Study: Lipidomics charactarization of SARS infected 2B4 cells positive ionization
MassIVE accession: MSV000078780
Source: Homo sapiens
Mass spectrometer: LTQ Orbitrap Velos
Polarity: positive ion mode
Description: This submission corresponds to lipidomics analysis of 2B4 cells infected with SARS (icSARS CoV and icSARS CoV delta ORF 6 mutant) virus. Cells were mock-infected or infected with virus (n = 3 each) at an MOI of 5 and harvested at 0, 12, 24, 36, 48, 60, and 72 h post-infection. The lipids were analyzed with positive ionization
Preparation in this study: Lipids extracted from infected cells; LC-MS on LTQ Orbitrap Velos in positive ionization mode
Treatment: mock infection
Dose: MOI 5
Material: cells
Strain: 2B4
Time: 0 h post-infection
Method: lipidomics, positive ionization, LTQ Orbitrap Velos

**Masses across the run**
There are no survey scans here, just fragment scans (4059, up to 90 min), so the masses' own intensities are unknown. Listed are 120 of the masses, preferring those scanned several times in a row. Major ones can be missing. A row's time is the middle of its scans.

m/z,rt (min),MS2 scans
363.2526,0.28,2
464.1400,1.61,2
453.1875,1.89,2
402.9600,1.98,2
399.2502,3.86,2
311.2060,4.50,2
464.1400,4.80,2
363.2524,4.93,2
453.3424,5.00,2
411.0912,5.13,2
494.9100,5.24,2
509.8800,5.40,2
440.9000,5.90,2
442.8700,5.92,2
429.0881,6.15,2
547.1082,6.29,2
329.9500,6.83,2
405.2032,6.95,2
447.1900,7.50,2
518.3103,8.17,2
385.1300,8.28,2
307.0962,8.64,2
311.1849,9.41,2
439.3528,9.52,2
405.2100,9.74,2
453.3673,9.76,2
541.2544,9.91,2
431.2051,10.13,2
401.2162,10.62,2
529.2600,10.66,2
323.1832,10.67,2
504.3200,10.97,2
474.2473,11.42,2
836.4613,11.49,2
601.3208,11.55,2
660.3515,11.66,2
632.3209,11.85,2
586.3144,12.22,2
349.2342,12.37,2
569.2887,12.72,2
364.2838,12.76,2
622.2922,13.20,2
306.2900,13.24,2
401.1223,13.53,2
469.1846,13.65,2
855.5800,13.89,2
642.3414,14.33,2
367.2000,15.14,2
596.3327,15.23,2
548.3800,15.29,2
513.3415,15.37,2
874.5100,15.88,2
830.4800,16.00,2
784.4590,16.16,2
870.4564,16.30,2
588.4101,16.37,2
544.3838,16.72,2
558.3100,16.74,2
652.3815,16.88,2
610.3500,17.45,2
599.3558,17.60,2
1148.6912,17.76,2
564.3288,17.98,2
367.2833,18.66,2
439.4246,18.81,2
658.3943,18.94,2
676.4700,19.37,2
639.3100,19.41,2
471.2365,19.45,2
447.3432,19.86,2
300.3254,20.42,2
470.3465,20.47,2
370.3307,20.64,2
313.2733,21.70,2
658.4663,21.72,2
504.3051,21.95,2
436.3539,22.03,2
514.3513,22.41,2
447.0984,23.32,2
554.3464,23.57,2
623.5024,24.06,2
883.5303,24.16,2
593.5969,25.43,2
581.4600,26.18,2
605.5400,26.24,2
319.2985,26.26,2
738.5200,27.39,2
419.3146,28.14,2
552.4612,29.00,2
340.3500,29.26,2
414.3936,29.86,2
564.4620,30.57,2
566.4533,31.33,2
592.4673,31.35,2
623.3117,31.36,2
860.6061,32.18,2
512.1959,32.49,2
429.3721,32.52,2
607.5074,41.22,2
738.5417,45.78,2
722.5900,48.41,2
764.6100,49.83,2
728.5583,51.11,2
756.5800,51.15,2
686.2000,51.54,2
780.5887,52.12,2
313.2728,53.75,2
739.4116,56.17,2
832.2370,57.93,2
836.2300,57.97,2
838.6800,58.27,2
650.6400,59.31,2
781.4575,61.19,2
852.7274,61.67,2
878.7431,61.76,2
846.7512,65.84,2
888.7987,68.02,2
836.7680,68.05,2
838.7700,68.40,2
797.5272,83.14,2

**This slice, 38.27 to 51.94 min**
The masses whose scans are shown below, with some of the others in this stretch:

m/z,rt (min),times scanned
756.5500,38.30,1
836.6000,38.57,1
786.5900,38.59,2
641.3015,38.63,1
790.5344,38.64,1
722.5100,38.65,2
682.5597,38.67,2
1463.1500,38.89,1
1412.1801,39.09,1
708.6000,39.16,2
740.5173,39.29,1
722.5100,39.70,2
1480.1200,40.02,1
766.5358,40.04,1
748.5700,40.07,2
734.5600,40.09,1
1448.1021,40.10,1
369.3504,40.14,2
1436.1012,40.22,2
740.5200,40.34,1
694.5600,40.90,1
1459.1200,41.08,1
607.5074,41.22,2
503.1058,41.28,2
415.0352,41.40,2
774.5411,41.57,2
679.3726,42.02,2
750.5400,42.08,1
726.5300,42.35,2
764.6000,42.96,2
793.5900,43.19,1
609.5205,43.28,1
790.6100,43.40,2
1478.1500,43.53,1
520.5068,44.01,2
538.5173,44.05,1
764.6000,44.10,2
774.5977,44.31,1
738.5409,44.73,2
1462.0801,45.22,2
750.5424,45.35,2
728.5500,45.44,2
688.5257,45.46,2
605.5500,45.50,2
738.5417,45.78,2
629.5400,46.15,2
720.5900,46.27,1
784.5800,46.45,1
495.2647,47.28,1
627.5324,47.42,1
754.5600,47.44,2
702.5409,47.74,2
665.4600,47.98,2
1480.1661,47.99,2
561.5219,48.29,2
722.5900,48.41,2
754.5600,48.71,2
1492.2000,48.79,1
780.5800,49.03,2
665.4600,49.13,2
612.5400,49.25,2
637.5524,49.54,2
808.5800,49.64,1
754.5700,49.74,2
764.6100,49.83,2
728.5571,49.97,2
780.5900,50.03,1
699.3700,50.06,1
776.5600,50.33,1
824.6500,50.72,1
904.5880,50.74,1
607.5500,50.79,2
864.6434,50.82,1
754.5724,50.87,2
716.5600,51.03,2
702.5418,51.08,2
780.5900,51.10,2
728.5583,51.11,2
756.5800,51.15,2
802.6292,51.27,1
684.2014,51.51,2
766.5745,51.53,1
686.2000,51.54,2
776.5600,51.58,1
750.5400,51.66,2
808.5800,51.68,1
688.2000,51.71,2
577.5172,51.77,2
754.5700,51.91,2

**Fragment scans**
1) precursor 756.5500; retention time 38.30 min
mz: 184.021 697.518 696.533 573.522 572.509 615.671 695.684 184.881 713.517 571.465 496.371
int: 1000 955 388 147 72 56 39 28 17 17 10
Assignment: Ranked ion formulas (unconfirmed): C40H80NNaO8P+, score 0.62; C42H79NO8P+, score 0.26. Top candidate: [M+Na]+ of C40H80NO8P. Assuming C40H80NNaO8P+: fragments: 697.518 C40H74O7P+, 696.533 C40H75NO6P+, 184.021 C5H7NNaO5+.

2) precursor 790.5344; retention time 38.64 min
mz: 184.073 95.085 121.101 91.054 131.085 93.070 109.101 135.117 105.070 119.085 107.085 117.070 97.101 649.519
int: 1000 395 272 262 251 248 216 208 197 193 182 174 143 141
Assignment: Composition C45H77NO8P+; not identified further. Confidence 0.92. Likely class: Glycerophospholipids.
Peaks:
  91.054 = C7H7+
  93.070 = C7H9+
  95.085 = C7H11+
  97.101 = C7H13+
  105.070 = C8H9+
  107.085 = C8H11+
  109.101 = C8H13+
  117.070 = C9H9+
  119.085 = C9H11+
  121.101 = C9H13+
  131.085 = C10H11+
  135.117 = C10H15+
  184.073 = C5H15NO4P+
  649.519 = C43H69O4+

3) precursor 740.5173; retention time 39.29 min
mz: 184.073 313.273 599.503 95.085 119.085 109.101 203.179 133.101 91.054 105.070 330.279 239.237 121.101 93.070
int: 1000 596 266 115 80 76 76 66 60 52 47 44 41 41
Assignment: Composition C41H75NO8P+; not identified further. Confidence 1.00. Likely class: Glycerophospholipids.
Peaks:
  91.054 = C7H7+
  93.070 = C7H9+
  95.085 = C7H11+
  105.070 = C8H9+
  109.101 = C8H13+
  119.085 = C9H11+
  121.101 = C9H13+
  133.101 = C10H13+
  184.073 = C5H15NO4P+
  203.179 = C15H23+
  239.237 = C16H31O+
  313.273 = C19H37O3+
  330.279 = C22H36NO+
  599.503 = C39H67O4+

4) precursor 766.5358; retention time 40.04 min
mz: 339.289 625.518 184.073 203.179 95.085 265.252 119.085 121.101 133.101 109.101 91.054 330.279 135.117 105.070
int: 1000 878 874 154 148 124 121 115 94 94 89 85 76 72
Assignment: Composition C43H77NO8P+; not identified further. Confidence 1.00.
Peaks:
  91.054 = C7H7+
  95.085 = C7H11+
  105.070 = C8H9+
  109.101 = C8H13+
  119.085 = C9H11+
  121.101 = C9H13+
  133.101 = C10H13+
  135.117 = C10H15+
  184.073 = C5H15NO4P+
  203.179 = C15H23+
  265.252 = C18H33O+
  330.279 = C22H36NO+
  339.289 = C21H39O3+
  625.518 = C41H69O4+

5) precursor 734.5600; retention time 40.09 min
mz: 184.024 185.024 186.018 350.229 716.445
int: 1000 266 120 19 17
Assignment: Ranked ion formulas (unconfirmed): C40H82NO6P2+, score 0.36.

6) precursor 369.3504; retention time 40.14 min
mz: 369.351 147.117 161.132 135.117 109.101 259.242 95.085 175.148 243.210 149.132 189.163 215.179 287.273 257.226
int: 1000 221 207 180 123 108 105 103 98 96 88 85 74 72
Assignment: Composition C27H45+; not identified further. Confidence 1.00.
Peaks:
  95.085 = C7H11+
  109.101 = C8H13+
  135.117 = C10H15+
  147.117 = C11H15+
  149.132 = C11H17+
  161.132 = C12H17+
  175.148 = C13H19+
  189.163 = C14H21+
  215.179 = C16H23+
  243.210 = C18H27+
  257.226 = C19H29+
  259.242 = C19H31+
  287.273 = C21H35+ loss of C6H10
  369.351 = precursor

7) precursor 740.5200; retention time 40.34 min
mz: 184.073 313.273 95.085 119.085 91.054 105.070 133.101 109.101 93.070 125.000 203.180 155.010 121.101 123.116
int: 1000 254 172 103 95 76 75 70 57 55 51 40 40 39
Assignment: Composition C41H75NO8P+; not identified further. Confidence 1.00. Likely class: Glycerophospholipids.
Peaks:
  91.054 = C7H7+
  93.070 = C7H9+
  95.085 = C7H11+
  105.070 = C8H9+
  109.101 = C8H13+
  119.085 = C9H11+
  125.000 = C2H6O4P+
  133.101 = C10H13+
  184.073 = C5H15NO4P+
  203.180 = C15H23+
  313.273 = C19H37O3+

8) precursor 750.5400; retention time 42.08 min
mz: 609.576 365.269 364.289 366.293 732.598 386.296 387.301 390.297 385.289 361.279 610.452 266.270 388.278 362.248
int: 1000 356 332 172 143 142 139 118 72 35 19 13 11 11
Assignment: Best ion formula, uncertain: C43H77NO7P+. A better scan would help confirm this.

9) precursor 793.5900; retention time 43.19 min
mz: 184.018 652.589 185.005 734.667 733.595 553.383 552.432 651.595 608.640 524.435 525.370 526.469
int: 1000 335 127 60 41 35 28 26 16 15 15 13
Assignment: Best ion formula, uncertain: C46H83NO7P+. What was isolated is the M+1 isotope of that ion.

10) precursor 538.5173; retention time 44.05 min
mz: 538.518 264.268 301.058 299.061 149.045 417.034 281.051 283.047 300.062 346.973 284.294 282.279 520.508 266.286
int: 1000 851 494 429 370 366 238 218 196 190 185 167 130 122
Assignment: [M+H]+ of Cer 18:1;O2/16:0, C34H67NO3 (rule-based lipid annotation).
Peaks:
  264.268 = C18H34N+
  282.279 = C18H36NO+
  284.294 = C18H38NO+
  520.508 = C34H66NO2+ loss of H2O
  538.518 = precursor

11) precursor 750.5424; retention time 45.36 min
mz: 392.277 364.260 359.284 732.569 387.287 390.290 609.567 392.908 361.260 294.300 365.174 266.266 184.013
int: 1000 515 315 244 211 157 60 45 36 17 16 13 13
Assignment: Composition C43H77NO7P+; not identified further. Confidence 0.95.
Peaks:
  364.260 = C18H39NO4P+
  392.277 = C23H38NO4+

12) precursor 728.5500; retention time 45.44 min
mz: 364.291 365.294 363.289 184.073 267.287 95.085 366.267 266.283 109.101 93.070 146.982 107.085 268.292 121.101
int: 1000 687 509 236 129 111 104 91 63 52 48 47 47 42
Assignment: Low-mass fragments fit 109.101 C8H13+, 95.085 C7H11+, 93.070 C7H9+.

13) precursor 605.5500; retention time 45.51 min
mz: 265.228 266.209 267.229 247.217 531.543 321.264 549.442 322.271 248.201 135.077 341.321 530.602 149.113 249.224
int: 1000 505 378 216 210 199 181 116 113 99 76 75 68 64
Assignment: Composition C39H73O4+; not identified further. A better scan would help confirm this.

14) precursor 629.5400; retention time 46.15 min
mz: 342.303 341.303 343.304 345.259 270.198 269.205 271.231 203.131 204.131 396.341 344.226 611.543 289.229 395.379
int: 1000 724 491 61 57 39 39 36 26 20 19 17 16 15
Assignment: Best ion formula, uncertain: C41H71O4+. What was isolated is the M+2 isotope of that ion.

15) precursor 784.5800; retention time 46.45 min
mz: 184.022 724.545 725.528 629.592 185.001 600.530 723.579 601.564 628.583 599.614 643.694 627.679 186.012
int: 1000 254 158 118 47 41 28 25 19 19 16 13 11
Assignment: Best ion formula, uncertain: C44H83NO8P+. A better scan would help confirm this.

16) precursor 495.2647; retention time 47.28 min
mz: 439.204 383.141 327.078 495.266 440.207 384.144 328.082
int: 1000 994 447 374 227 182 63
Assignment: C30H40O4P+; most likely C30H39O4P as [M+H]+. No structure assigned. Confidence 0.97. Likely class: Organic phosphoric acids and derivatives.
Peaks:
  327.078 = C18H16O4P+
  383.141 = C22H24O4P+
  439.204 = C26H32O4P+ loss of C4H8
  495.266 = precursor
Structure candidates for C30H39O4P [M+H]+, most likely first:
  tris(4-tert-butylphenyl) phosphate, CC(C)(C)c1ccc(OP(=O)(Oc2ccc(C(C)(C)C)cc2)Oc2ccc(C(C)(C)C)cc2)cc1 (50%)
  Tris(tert-butylphenyl) phosphate, CC(C)(C)c1ccccc1OP(=O)(Oc1ccccc1C(C)(C)C)Oc1ccccc1C(C)(C)C (9%)
  tris[4-(2-methylpropyl)phenyl] phosphate, CC(C)Cc1ccc(OP(=O)(Oc2ccc(CC(C)C)cc2)Oc2ccc(CC(C)C)cc2)cc1 (6%)
  other (35%)

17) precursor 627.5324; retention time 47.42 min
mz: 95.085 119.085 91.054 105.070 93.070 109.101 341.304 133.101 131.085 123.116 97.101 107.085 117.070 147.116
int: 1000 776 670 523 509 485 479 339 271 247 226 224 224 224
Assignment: C41H71O4+; most likely C41H72O5 as [M+H-H2O]+. No structure assigned. Confidence 0.94.
Peaks:
  91.054 = C7H7+
  93.070 = C7H9+
  95.085 = C7H11+
  97.101 = C7H13+
  105.070 = C8H9+
  107.085 = C8H11+
  109.101 = C8H13+
  117.070 = C9H9+
  119.085 = C9H11+
  123.116 = C9H15+
  131.085 = C10H11+
  133.101 = C10H13+
  147.116 = C11H15+
  341.304 = C21H41O3+

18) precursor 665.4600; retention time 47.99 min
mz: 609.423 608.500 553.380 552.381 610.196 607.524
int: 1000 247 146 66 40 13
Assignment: [M+H]+ of C42H63O4P; best candidate, uncertain: Tris(2,4-di-tert-butylphenyl)phosphate, CC(C)(C)c1ccc(OP(=O)(Oc2ccc(C(C)(C)C)cc2C(C)(C)C)Oc2ccc(C(C)(C)C)cc2C(C)(C)C)c(C(C)(C)C)c1. What was isolated is the M+2 isotope of that ion. Confidence 0.56.

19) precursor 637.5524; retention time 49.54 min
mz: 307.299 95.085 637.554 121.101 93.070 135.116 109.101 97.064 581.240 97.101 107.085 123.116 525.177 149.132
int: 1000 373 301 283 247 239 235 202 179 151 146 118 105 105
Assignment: Best ion formula, uncertain: C43H73O3+.
Peaks:
  93.070 = C7H9+
  95.085 = C7H11+
  97.064 = C6H9O+
  97.101 = C7H13+
  107.085 = C8H11+
  109.101 = C8H13+
  121.101 = C9H13+
  123.116 = C9H15+
  135.116 = C10H15+
  149.132 = C11H17+
  307.299 = C21H39O+
  637.554 = precursor

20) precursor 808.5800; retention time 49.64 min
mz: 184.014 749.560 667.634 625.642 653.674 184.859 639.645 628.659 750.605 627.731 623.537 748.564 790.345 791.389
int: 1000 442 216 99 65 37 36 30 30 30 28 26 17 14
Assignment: Best ion formula, uncertain: C46H83NO8P+. A better scan would help confirm this. Confidence 0.63.

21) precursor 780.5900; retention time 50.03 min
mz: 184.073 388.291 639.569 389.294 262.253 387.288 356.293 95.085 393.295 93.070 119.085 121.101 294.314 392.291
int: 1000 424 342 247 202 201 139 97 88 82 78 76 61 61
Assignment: Composition C45H83NO7P+; not identified further. Confidence 0.99.
Peaks:
  93.070 = C7H9+
  95.085 = C7H11+
  119.085 = C9H11+
  121.101 = C9H13+
  184.073 = C5H15NO4P+
  262.253 = C18H32N+
  294.314 = C20H40N+
  356.293 = C24H38NO+
  387.288 = C25H39O3+
  392.291 = C20H43NO4P+
  639.569 = C43H75O3+

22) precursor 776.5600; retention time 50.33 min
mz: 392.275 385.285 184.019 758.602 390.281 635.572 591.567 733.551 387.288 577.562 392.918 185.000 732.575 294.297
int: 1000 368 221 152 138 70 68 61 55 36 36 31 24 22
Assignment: Best ion formula, uncertain: C45H79NO7P+. A better scan would help confirm this.

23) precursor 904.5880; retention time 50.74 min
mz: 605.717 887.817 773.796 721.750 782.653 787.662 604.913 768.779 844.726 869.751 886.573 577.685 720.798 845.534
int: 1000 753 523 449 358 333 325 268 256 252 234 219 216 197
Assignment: Best ion formula, uncertain: C47H87NO13P+. A better scan would help confirm this. Much of the strong signal is not assigned to this ion.

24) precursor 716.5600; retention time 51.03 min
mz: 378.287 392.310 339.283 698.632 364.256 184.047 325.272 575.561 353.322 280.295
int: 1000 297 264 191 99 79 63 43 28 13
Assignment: Composition C40H79NO7P+; not identified further. Confidence 0.98. Likely class: Glycerophospholipids.
Peaks:
  325.272 = C20H37O3+

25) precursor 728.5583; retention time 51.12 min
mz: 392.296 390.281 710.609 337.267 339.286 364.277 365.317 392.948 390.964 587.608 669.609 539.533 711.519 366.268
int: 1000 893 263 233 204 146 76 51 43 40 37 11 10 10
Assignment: Best ion formula, uncertain: C41H79NO7P+.

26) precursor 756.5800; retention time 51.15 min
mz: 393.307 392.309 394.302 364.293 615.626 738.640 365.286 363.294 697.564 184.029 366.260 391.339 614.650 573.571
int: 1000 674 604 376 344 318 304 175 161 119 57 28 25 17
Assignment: Best ion formula, uncertain: C43H81NO7P+. What was isolated is the M+2 isotope of that ion.

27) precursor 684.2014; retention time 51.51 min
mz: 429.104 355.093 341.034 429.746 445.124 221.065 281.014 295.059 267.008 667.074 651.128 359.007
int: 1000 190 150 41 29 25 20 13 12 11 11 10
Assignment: Reads as siloxane background ion. A better scan would help confirm this. Confidence 0.93.

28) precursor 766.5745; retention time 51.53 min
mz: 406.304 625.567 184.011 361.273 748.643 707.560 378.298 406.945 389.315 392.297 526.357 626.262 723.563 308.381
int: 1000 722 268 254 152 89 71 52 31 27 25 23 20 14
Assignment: Best ion formula, uncertain: C44H81NO7P+. A better scan would help confirm this.

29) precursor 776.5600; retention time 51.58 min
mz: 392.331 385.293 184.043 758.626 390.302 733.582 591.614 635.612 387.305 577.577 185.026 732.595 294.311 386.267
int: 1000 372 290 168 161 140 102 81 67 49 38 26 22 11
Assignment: Best ion formula, uncertain: C45H79NO7P+. A better scan would help confirm this. Confidence 0.67.
Peaks:
  387.305 = C29H39+
  392.331 = C28H42N+

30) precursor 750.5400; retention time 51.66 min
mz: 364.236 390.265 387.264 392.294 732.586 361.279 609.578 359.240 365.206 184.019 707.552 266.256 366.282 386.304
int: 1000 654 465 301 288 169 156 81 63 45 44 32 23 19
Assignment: Best ion formula, uncertain: C43H77NO7P+. Confidence 0.71.
Peaks:
  387.264 = C21H40O4P+
  392.294 = C27H38NO+

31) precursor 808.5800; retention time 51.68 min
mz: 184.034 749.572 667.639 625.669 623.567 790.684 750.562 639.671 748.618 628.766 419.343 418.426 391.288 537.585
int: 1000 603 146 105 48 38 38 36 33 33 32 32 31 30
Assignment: Best ion formula, uncertain: C46H83NO8P+. A better scan would help confirm this.

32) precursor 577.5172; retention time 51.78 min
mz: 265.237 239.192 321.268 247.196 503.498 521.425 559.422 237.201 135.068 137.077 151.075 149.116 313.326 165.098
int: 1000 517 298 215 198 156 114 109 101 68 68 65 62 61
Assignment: Composition C37H69O4+; not identified further. A better scan would help confirm this. Much of the strong signal is not assigned to this ion.

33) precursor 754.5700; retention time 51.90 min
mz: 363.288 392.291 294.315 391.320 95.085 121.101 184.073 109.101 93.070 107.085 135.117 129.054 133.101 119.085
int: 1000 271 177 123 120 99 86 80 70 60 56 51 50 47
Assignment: Composition C43H81NO7P+; not identified further. Confidence 1.00. Likely class: Glycerophospholipids.
Peaks:
  93.070 = C7H9+
  95.085 = C7H11+
  107.085 = C8H11+
  109.101 = C8H13+
  119.085 = C9H11+
  121.101 = C9H13+
  129.054 = C6H9O3+
  133.101 = C10H13+
  135.117 = C10H15+
  184.073 = C5H15NO4P+
  294.315 = C20H40N+
  363.288 = C23H39O3+
  391.320 = C25H43O3+
  392.291 = C20H43NO4P+

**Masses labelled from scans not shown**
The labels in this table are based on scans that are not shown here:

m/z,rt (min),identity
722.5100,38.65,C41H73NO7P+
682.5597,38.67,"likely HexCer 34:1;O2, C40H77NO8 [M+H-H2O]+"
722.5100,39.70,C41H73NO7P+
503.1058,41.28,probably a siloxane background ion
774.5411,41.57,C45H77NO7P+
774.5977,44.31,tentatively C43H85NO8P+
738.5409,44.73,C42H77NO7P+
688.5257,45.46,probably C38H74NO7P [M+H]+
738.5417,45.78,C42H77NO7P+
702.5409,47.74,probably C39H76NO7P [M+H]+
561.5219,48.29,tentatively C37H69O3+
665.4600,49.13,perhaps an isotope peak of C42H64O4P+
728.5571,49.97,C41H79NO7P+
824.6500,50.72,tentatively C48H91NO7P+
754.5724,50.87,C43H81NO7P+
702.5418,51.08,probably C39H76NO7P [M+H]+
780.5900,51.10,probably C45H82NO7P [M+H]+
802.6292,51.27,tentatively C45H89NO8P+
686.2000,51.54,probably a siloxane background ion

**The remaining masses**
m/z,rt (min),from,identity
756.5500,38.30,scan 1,not assigned
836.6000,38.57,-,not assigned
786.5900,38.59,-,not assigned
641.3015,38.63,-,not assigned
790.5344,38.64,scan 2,C45H77NO8P+
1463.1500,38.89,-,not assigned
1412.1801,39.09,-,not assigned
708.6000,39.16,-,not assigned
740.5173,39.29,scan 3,C41H75NO8P+
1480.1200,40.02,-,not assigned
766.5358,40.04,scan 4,C43H77NO8P+
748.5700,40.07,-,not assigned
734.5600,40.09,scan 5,not assigned
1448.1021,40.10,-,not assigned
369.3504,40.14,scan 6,C27H45+
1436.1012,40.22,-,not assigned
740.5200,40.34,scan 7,C41H75NO8P+
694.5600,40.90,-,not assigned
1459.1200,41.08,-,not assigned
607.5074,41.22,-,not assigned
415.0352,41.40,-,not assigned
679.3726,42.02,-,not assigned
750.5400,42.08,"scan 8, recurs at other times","tentatively C43H77NO7P+ (perhaps background, or a peak's tail)"
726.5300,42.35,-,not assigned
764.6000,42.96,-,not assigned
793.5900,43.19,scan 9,perhaps an isotope peak of C46H83NO7P+
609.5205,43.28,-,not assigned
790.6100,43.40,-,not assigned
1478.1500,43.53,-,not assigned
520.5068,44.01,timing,probably [M+H-H2O]+ of the molecule that gives 538.5173 (Cer 18:1;O2/16:0)
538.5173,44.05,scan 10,"Cer 18:1;O2/16:0, C34H67NO3 [M+H]+"
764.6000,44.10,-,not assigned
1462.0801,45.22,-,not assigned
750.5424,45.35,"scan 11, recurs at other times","C43H77NO7P+ (perhaps background, or a peak's tail)"
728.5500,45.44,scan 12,not assigned
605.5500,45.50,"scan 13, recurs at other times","probably C39H73O4+ (perhaps background, or a peak's tail)"
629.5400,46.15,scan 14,perhaps an isotope peak of C41H71O4+
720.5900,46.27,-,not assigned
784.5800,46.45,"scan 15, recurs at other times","tentatively C44H83NO8P+ (perhaps background, or a peak's tail)"
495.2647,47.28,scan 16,probably C30H39O4P [M+H]+
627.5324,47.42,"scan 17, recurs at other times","probably C41H72O5 [M+H-H2O]+ (perhaps background, or a peak's tail)"
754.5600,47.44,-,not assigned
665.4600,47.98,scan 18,perhaps an isotope peak of C42H64O4P+
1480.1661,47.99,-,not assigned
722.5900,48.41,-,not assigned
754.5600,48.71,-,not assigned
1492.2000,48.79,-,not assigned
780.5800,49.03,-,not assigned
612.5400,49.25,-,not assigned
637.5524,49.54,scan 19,tentatively C43H73O3+
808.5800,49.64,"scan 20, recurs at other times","tentatively C46H83NO8P+ (perhaps background, or a peak's tail)"
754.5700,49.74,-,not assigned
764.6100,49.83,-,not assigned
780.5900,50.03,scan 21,C45H83NO7P+
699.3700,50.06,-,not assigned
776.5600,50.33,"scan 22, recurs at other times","tentatively C45H79NO7P+ (perhaps background, or a peak's tail)"
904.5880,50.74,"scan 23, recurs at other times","tentatively C47H87NO13P+ (the spectrum may be mixed) (perhaps background, or a peak's tail)"
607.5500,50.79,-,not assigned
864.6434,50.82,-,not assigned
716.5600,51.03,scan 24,C40H79NO7P+
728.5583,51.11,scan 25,tentatively C41H79NO7P+
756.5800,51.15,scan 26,perhaps an isotope peak of C43H81NO7P+
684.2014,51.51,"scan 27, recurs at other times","probably a siloxane background ion (perhaps background, or a peak's tail)"
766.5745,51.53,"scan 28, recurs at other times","tentatively C44H81NO7P+ (perhaps background, or a peak's tail)"
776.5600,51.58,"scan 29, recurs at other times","tentatively C45H79NO7P+ (perhaps background, or a peak's tail)"
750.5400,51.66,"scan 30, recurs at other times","tentatively C43H77NO7P+ (perhaps background, or a peak's tail)"
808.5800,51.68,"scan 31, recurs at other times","tentatively C46H83NO8P+ (perhaps background, or a peak's tail)"
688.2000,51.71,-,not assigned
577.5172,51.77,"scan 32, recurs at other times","probably C37H69O4+ (the spectrum may be mixed) (perhaps background, or a peak's tail)"
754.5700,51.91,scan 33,C43H81NO7P+

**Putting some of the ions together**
- At 44.05 min, 2 masses probably come from one molecule, Cer 18:1;O2/16:0 (C34H67NO3): 538.5173 [M+H]+ and 520.5068 [M+H-H2O]+.